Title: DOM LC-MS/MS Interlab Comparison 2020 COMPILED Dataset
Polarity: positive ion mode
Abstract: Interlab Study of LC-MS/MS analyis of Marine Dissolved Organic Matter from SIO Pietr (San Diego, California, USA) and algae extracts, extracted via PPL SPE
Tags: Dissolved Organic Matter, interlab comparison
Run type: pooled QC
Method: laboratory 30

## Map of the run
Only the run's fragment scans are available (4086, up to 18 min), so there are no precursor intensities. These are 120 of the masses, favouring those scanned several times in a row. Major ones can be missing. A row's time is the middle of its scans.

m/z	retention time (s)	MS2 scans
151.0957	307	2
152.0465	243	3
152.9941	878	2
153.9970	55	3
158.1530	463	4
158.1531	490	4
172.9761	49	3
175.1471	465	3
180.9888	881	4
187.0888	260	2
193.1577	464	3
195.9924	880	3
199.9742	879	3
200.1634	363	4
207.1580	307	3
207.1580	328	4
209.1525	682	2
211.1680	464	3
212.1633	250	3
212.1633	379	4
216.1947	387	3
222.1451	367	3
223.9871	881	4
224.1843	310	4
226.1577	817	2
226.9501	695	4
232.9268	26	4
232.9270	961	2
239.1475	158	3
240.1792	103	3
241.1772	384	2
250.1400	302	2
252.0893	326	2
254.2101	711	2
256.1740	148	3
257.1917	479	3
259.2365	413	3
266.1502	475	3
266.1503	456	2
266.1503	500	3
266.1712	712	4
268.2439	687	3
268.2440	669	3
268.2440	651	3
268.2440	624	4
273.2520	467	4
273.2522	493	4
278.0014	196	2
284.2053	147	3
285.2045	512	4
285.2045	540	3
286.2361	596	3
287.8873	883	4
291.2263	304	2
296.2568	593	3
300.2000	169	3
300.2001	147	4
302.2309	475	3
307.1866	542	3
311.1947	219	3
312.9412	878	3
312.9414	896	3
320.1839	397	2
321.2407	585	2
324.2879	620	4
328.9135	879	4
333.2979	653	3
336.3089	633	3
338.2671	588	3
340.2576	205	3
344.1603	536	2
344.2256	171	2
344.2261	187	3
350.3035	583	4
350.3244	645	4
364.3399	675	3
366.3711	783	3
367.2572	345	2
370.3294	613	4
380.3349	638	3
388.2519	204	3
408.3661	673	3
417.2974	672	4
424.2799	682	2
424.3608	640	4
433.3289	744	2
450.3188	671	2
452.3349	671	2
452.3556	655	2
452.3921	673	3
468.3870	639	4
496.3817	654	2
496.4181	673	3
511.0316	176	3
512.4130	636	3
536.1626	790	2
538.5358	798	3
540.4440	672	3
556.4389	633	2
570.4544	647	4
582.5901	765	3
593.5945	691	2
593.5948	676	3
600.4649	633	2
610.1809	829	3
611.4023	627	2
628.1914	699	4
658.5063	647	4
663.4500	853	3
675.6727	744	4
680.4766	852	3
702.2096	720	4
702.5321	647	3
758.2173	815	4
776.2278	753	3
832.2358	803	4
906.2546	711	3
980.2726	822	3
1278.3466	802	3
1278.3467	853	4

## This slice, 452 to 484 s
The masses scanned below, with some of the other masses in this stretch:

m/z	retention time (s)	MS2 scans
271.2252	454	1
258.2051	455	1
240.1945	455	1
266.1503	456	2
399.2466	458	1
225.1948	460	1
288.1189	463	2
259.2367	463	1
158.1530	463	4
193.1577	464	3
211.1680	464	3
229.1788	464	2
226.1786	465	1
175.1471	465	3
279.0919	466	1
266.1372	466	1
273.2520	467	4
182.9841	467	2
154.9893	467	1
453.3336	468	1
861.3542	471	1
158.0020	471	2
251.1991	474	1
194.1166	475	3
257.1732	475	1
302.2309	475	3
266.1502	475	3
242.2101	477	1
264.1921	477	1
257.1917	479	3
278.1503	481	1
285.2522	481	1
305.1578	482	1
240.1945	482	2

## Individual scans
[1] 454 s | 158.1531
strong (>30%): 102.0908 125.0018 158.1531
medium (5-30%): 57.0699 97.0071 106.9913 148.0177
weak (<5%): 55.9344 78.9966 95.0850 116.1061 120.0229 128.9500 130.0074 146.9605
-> Ion C9H20NO+, likely [M+H]+ of C9H19NO; structure open.

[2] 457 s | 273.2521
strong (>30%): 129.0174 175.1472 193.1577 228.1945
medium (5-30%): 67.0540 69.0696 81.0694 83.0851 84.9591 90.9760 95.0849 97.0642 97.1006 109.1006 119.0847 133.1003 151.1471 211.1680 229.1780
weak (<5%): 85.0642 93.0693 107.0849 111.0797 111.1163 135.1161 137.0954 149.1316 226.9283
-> Losses from the precursor: C2H7N to 228.1945. By mass alone: 97.1006 C7H13+, 83.0851 C6H11+, 69.0696 C5H9+, 67.0540 C5H7+. Candidate ion formulas, none certain: C15H33N2O2+, score 0.08. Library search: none.

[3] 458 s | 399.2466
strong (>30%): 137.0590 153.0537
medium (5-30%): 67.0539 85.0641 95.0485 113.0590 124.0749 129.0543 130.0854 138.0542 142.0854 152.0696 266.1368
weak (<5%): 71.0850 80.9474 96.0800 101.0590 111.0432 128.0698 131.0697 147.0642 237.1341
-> Tentative composition C20H35N2O6+. Estimated probability 0.78.
Peak formulas, by exact mass:
  266.1368 = C14H20NO4+
  153.0537 = C8H9O3+
  152.0696 = C8H10NO2+
  142.0854 = C7H12NO2+
  138.0542 = C7H8NO2+
  137.0590 = C8H9O2+
  130.0854 = C6H12NO2+
  129.0543 = C6H9O3+
  124.0749 = C7H10NO+
  113.0590 = C6H9O2+
  95.0485 = C6H7O+
  85.0641 = C5H9O+
  71.0850 = C5H11+
  67.0539 = C5H7+

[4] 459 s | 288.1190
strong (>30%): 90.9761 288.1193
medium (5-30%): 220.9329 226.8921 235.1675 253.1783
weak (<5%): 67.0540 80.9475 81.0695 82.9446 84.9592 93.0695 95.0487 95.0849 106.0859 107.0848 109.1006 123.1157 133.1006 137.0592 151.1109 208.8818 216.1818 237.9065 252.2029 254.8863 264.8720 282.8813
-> By mass alone: 95.0849 C7H11+, 81.0695 C6H9+. Formula: undetermined. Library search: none.

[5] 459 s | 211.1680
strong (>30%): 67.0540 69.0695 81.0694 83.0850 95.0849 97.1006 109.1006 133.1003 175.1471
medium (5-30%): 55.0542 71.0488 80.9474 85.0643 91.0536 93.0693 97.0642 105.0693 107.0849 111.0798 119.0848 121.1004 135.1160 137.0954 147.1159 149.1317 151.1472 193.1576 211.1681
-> Composition C13H23O2+; not identified further. Estimated probability 1.00.
Peak formulas, by exact mass:
  211.1681 = precursor
  193.1576 = C13H21O+
  175.1471 = C13H19+
  151.1472 = C11H19+
  149.1317 = C11H17+
  147.1159 = C11H15+
  137.0954 = C9H13O+
  135.1160 = C10H15+
  133.1003 = C10H13+
  121.1004 = C9H13+
  111.0798 = C7H11O+
  109.1006 = C8H13+
  107.0849 = C8H11+
  105.0693 = C8H9+
  97.1006 = C7H13+
  97.0642 = C6H9O+
  95.0849 = C7H11+
  93.0693 = C7H9+
  91.0536 = C7H7+
  85.0643 = C5H9O+
  83.0850 = C6H11+
  81.0694 = C6H9+
  71.0488 = C4H7O+
  69.0695 = C5H9+
  67.0540 = C5H7+
  55.0542 = C4H7+

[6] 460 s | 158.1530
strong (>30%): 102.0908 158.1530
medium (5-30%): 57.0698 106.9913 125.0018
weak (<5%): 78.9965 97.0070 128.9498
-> Ion C9H20NO+, likely [M+H]+ of C9H19NO; structure open. Estimated probability 0.83.
Peak formulas, by exact mass:
  158.1530 = precursor
  102.0908 = C5H12NO+
  57.0698 = C4H9+

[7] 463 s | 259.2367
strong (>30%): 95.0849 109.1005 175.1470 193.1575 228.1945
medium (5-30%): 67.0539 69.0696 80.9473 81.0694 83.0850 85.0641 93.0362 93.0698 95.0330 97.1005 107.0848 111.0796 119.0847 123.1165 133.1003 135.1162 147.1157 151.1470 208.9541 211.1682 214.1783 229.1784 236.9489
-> Tentative composition C14H31N2O2+. This spectrum alone may not be enough to confirm it. Estimated probability 0.76.
Peak formulas, by exact mass:
  228.1945 = C13H26NO2+
  214.1783 = C12H24NO2+
  151.1470 = C11H19+
  135.1162 = C10H15+
  133.1003 = C10H13+
  123.1165 = C9H15+
  119.0847 = C9H11+
  111.0796 = C7H11O+
  109.1005 = C8H13+
  107.0848 = C8H11+
  97.1005 = C7H13+
  95.0849 = C7H11+
  93.0698 = C7H9+
  85.0641 = C5H9O+
  83.0850 = C6H11+
  81.0694 = C6H9+
  69.0696 = C5H9+
  67.0539 = C5H7+

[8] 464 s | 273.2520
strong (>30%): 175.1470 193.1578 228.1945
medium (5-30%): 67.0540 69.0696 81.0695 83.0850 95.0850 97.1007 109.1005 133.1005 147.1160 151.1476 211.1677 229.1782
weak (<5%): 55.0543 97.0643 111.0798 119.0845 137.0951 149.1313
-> Losses from the precursor: C2H7N to 228.1945. By mass alone: 97.1007 C7H13+, 83.0850 C6H11+, 69.0696 C5H9+, 67.0540 C5H7+. Candidate ion formulas, none certain: C15H33N2O2+, score 0.14. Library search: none.

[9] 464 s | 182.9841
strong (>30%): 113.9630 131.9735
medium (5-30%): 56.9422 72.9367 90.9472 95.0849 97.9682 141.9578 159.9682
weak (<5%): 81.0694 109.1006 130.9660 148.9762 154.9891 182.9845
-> Likely inorganic or metal-containing ion. Estimated probability 0.80.

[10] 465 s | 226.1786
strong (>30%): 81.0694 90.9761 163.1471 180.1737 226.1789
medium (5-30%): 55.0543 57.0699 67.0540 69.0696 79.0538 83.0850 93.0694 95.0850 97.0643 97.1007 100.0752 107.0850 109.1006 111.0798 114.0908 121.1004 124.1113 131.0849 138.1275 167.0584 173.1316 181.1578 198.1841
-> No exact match. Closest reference: FA 13:1;O2 ([M+H-H2O]+ 227.1642), shifted by -0.9840 (+HN -O). 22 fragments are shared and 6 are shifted. Ion formula C13H24NO2+. Most simply O replaced by NH (such as acid to amide), position undetermined. The scaffold is a hypothesis.
Peak formulas, by exact mass:
  226.1789 = precursor
  181.1578 = C12H21O+
  180.1737 = C12H22N+
  163.1471 = C12H19+
  138.1275 = C9H16N+
  124.1113 = C8H14N+
  121.1004 = C9H13+
  114.0908 = C6H12NO+
  111.0798 = C7H11O+
  109.1006 = C8H13+
  107.0850 = C8H11+
  100.0752 = C5H10NO+
  97.1007 = C7H13+
  97.0643 = C6H9O+
  95.0850 = C7H11+
  93.0694 = C7H9+
  83.0850 = C6H11+
  81.0694 = C6H9+
  79.0538 = C6H7+
  69.0696 = C5H9+
  67.0540 = C5H7+
  57.0699 = C4H9+
  55.0543 = C4H7+

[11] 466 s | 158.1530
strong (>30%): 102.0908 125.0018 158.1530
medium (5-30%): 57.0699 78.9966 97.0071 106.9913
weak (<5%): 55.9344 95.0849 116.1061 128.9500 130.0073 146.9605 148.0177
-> Ion C9H20NO+, likely [M+H]+ of C9H19NO; structure open.

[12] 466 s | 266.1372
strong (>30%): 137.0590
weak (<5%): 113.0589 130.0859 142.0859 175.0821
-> Composition C14H20NO4+; not identified further. Estimated probability 0.96. Likely class: Phenols.
Peak formulas, by exact mass:
  142.0859 = C7H12NO2+
  137.0590 = C8H9O2+

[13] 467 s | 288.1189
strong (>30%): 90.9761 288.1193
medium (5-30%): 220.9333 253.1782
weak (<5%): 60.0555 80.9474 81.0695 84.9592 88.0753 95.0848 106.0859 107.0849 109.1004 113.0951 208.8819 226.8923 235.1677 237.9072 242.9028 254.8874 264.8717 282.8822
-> Composition C14H19NNaO4+; not identified further. Another ion of the same compound would help confirm this.

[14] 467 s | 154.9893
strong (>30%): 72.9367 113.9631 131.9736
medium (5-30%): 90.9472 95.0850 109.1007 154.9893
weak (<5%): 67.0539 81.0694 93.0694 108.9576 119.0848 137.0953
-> Likely inorganic or metal-containing ion. Estimated probability 0.80.

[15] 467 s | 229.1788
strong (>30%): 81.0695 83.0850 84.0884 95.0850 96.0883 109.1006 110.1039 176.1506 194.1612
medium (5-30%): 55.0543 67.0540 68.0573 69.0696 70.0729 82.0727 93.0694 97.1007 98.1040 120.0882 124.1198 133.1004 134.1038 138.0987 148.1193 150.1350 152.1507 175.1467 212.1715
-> Ion C13H25O3+, likely [M+H]+ of C13H24O3; structure open. Much of the strong signal is not assigned to this ion.

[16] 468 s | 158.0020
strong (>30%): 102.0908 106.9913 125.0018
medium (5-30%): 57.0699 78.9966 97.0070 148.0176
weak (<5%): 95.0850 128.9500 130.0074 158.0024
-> Formula: undetermined. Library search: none.

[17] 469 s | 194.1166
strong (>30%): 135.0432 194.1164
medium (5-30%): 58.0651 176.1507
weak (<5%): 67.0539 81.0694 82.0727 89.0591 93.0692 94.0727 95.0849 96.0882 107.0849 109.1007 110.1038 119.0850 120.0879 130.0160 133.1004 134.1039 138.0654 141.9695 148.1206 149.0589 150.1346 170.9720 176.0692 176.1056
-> Ion C11H16NO2+, likely [M+H]+ of C11H15NO2; structure open. Estimated probability 0.81.
Peak formulas, by exact mass:
  194.1164 = precursor
  176.1056 = C11H14NO+
  149.0589 = C9H9O2+
  135.0432 = C8H7O2+
  109.1007 = C8H13+
  95.0849 = C7H11+
  93.0692 = C7H9+
  81.0694 = C6H9+
  67.0539 = C5H7+
  58.0651 = C3H8N+

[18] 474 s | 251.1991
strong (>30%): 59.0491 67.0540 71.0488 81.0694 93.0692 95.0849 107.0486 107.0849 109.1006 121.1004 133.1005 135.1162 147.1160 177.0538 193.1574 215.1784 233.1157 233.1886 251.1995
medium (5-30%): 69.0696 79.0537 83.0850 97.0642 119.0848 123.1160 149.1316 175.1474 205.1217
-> Composition C16H27O2+; not identified further. Estimated probability 1.00.
Peak formulas, by exact mass:
  251.1995 = precursor
  233.1886 = C16H25O+
  215.1784 = C16H23+
  193.1574 = C13H21O+
  175.1474 = C13H19+
  149.1316 = C11H17+
  147.1160 = C11H15+
  135.1162 = C10H15+
  133.1005 = C10H13+
  123.1160 = C9H15+
  121.1004 = C9H13+
  119.0848 = C9H11+
  109.1006 = C8H13+
  107.0849 = C8H11+
  107.0486 = C7H7O+
  97.0642 = C6H9O+
  95.0849 = C7H11+
  93.0692 = C7H9+
  83.0850 = C6H11+
  81.0694 = C6H9+
  79.0537 = C6H7+
  71.0488 = C4H7O+
  69.0696 = C5H9+
  67.0540 = C5H7+
  59.0491 = C3H7O+

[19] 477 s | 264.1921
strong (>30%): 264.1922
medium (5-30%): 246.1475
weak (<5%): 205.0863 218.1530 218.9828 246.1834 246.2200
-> Composition C14H27NNaO2+; not identified further. Another ion of the same compound would help confirm this.

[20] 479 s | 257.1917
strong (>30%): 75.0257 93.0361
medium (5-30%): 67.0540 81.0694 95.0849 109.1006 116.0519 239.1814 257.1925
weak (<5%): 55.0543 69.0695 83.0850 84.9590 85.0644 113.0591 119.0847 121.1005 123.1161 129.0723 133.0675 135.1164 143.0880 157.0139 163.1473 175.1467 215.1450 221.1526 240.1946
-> Reads as aluminium adduct ion (AlC13H28NO2+). Estimated probability 0.63.

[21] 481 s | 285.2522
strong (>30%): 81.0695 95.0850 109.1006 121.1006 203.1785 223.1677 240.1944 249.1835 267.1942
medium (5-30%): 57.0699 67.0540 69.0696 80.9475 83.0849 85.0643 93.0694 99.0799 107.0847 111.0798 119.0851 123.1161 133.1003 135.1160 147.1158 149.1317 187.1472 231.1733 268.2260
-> Composition C16H33N2O2+; not identified further. Another ion of the same compound would help confirm this. Estimated probability 0.92.
Peak formulas, by exact mass:
  268.2260 = C16H30NO2+
  240.1944 = C14H26NO2+
  203.1785 = C15H23+
  149.1317 = C11H17+
  147.1158 = C11H15+
  135.1160 = C10H15+
  133.1003 = C10H13+
  123.1161 = C9H15+
  121.1006 = C9H13+
  119.0851 = C9H11+
  111.0798 = C7H11O+
  109.1006 = C8H13+
  107.0847 = C8H11+
  99.0799 = C6H11O+
  95.0850 = C7H11+
  93.0694 = C7H9+
  85.0643 = C5H9O+
  83.0849 = C6H11+
  81.0695 = C6H9+
  69.0696 = C5H9+
  67.0540 = C5H7+
  57.0699 = C4H9+

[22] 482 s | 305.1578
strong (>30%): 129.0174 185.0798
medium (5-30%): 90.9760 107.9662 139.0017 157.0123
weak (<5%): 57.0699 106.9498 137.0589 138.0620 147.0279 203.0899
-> [M+H]+ of C14H24O7; a weak lead is 5-butoxy-3-butoxycarbonyl-3-hydroxy-5-oxopentanoic acid, CCCCOC(=O)CC(O)(CC(=O)O)C(=O)OCCCC or something close to it. Estimated probability 0.52. Likely class: Carboxylic acids and derivatives.
Ranked candidates for C14H24O7 [M+H]+:
  5-butoxy-3-butoxycarbonyl-3-hydroxy-5-oxopentanoic acid, CCCCOC(=O)CC(O)(CC(=O)O)C(=O)OCCCC 0.19
  1,3-Dibutyl citrate, CCCCOC(=O)CC(O)(CC(=O)OCCCC)C(=O)O 0.19
  CCCCOC(=O)CC(O)(CC(=O)OCC)C(=O)OCC 0.03
  something else 0.59
Peak formulas, by exact mass:
  185.0798 = C9H13O4+
  157.0123 = C6H5O5+
  147.0279 = C5H7O5+
  129.0174 = C5H5O4+

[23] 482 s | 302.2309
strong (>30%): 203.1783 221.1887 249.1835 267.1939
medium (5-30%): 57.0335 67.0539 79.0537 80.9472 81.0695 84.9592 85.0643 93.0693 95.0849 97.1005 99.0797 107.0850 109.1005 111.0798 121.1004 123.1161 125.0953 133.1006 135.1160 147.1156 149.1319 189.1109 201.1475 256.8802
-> Ion C16H32NO4+, likely [M+NH4]+ of C16H28O4; structure open. Estimated probability 0.91.
Peak formulas, by exact mass:
  267.1939 = C16H27O3+
  249.1835 = C16H25O2+
  221.1887 = C15H25O+
  203.1783 = C15H23+
  201.1475 = C11H21O3+
  189.1109 = C9H17O4+
  149.1319 = C11H17+
  147.1156 = C11H15+
  135.1160 = C10H15+
  133.1006 = C10H13+
  125.0953 = C8H13O+
  123.1161 = C9H15+
  121.1004 = C9H13+
  111.0798 = C7H11O+
  109.1005 = C8H13+
  107.0850 = C8H11+
  99.0797 = C6H11O+
  97.1005 = C7H13+
  95.0849 = C7H11+
  93.0693 = C7H9+
  85.0643 = C5H9O+
  81.0695 = C6H9+
  79.0537 = C6H7+
  67.0539 = C5H7+
  57.0335 = C3H5O+

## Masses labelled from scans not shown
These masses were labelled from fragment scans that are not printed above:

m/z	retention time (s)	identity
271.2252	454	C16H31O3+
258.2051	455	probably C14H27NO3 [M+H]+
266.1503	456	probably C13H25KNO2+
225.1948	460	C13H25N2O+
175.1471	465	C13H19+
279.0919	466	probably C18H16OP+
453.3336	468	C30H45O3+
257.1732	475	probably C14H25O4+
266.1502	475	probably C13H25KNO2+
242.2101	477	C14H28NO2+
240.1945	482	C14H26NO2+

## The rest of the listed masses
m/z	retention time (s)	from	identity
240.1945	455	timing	probably [M+H-H2O]+ of the molecule that gives 258.2051 (C14H27NO3)
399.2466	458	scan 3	tentatively C20H35N2O6+
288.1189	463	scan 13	probably C14H19NNaO4+
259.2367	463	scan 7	tentatively C14H31N2O2+
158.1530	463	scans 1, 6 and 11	probably C9H19NO [M+H]+
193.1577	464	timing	probably [M+H-2H2O]+ of the molecule that gives 229.1788 (C13H24O3)
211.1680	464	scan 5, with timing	probably [M+H-H2O]+ of the molecule that gives 229.1788 (C13H24O3)
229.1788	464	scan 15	probably C13H24O3 [M+H]+ (the spectrum may be mixed)
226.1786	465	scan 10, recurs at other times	C13H24NO2+ (perhaps background, or a peak's tail)
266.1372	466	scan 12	C14H20NO4+
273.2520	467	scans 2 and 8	unlabelled
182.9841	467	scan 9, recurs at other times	probably an inorganic or metal-containing ion (perhaps background, or a peak's tail)
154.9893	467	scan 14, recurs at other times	probably an inorganic or metal-containing ion (perhaps background, or a peak's tail)
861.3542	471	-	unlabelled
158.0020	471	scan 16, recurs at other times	unlabelled (perhaps background, or a peak's tail)
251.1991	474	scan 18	C16H27O2+
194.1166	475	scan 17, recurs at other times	probably C11H15NO2 [M+H]+ (perhaps background, or a peak's tail)
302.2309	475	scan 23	probably C16H28O4 [M+NH4]+
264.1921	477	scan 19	probably C14H27NNaO2+
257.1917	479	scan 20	probably an aluminium adduct ion
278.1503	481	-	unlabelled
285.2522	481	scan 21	probably C16H33N2O2+
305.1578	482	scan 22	tentatively 5-butoxy-3-butoxycarbonyl-3-hydroxy-5-oxopentanoic acid or an isomer, C14H24O7 [M+H]+

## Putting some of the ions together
- At 455 s, 2 masses probably come from one molecule, C14H27NO3: 258.2051 [M+H]+ and 240.1945 [M+H-H2O]+.
- At 464 s, 3 masses probably come from one molecule, C13H24O3: 229.1788 [M+H]+, 211.1680 [M+H-H2O]+ and 193.1577 [M+H-2H2O]+.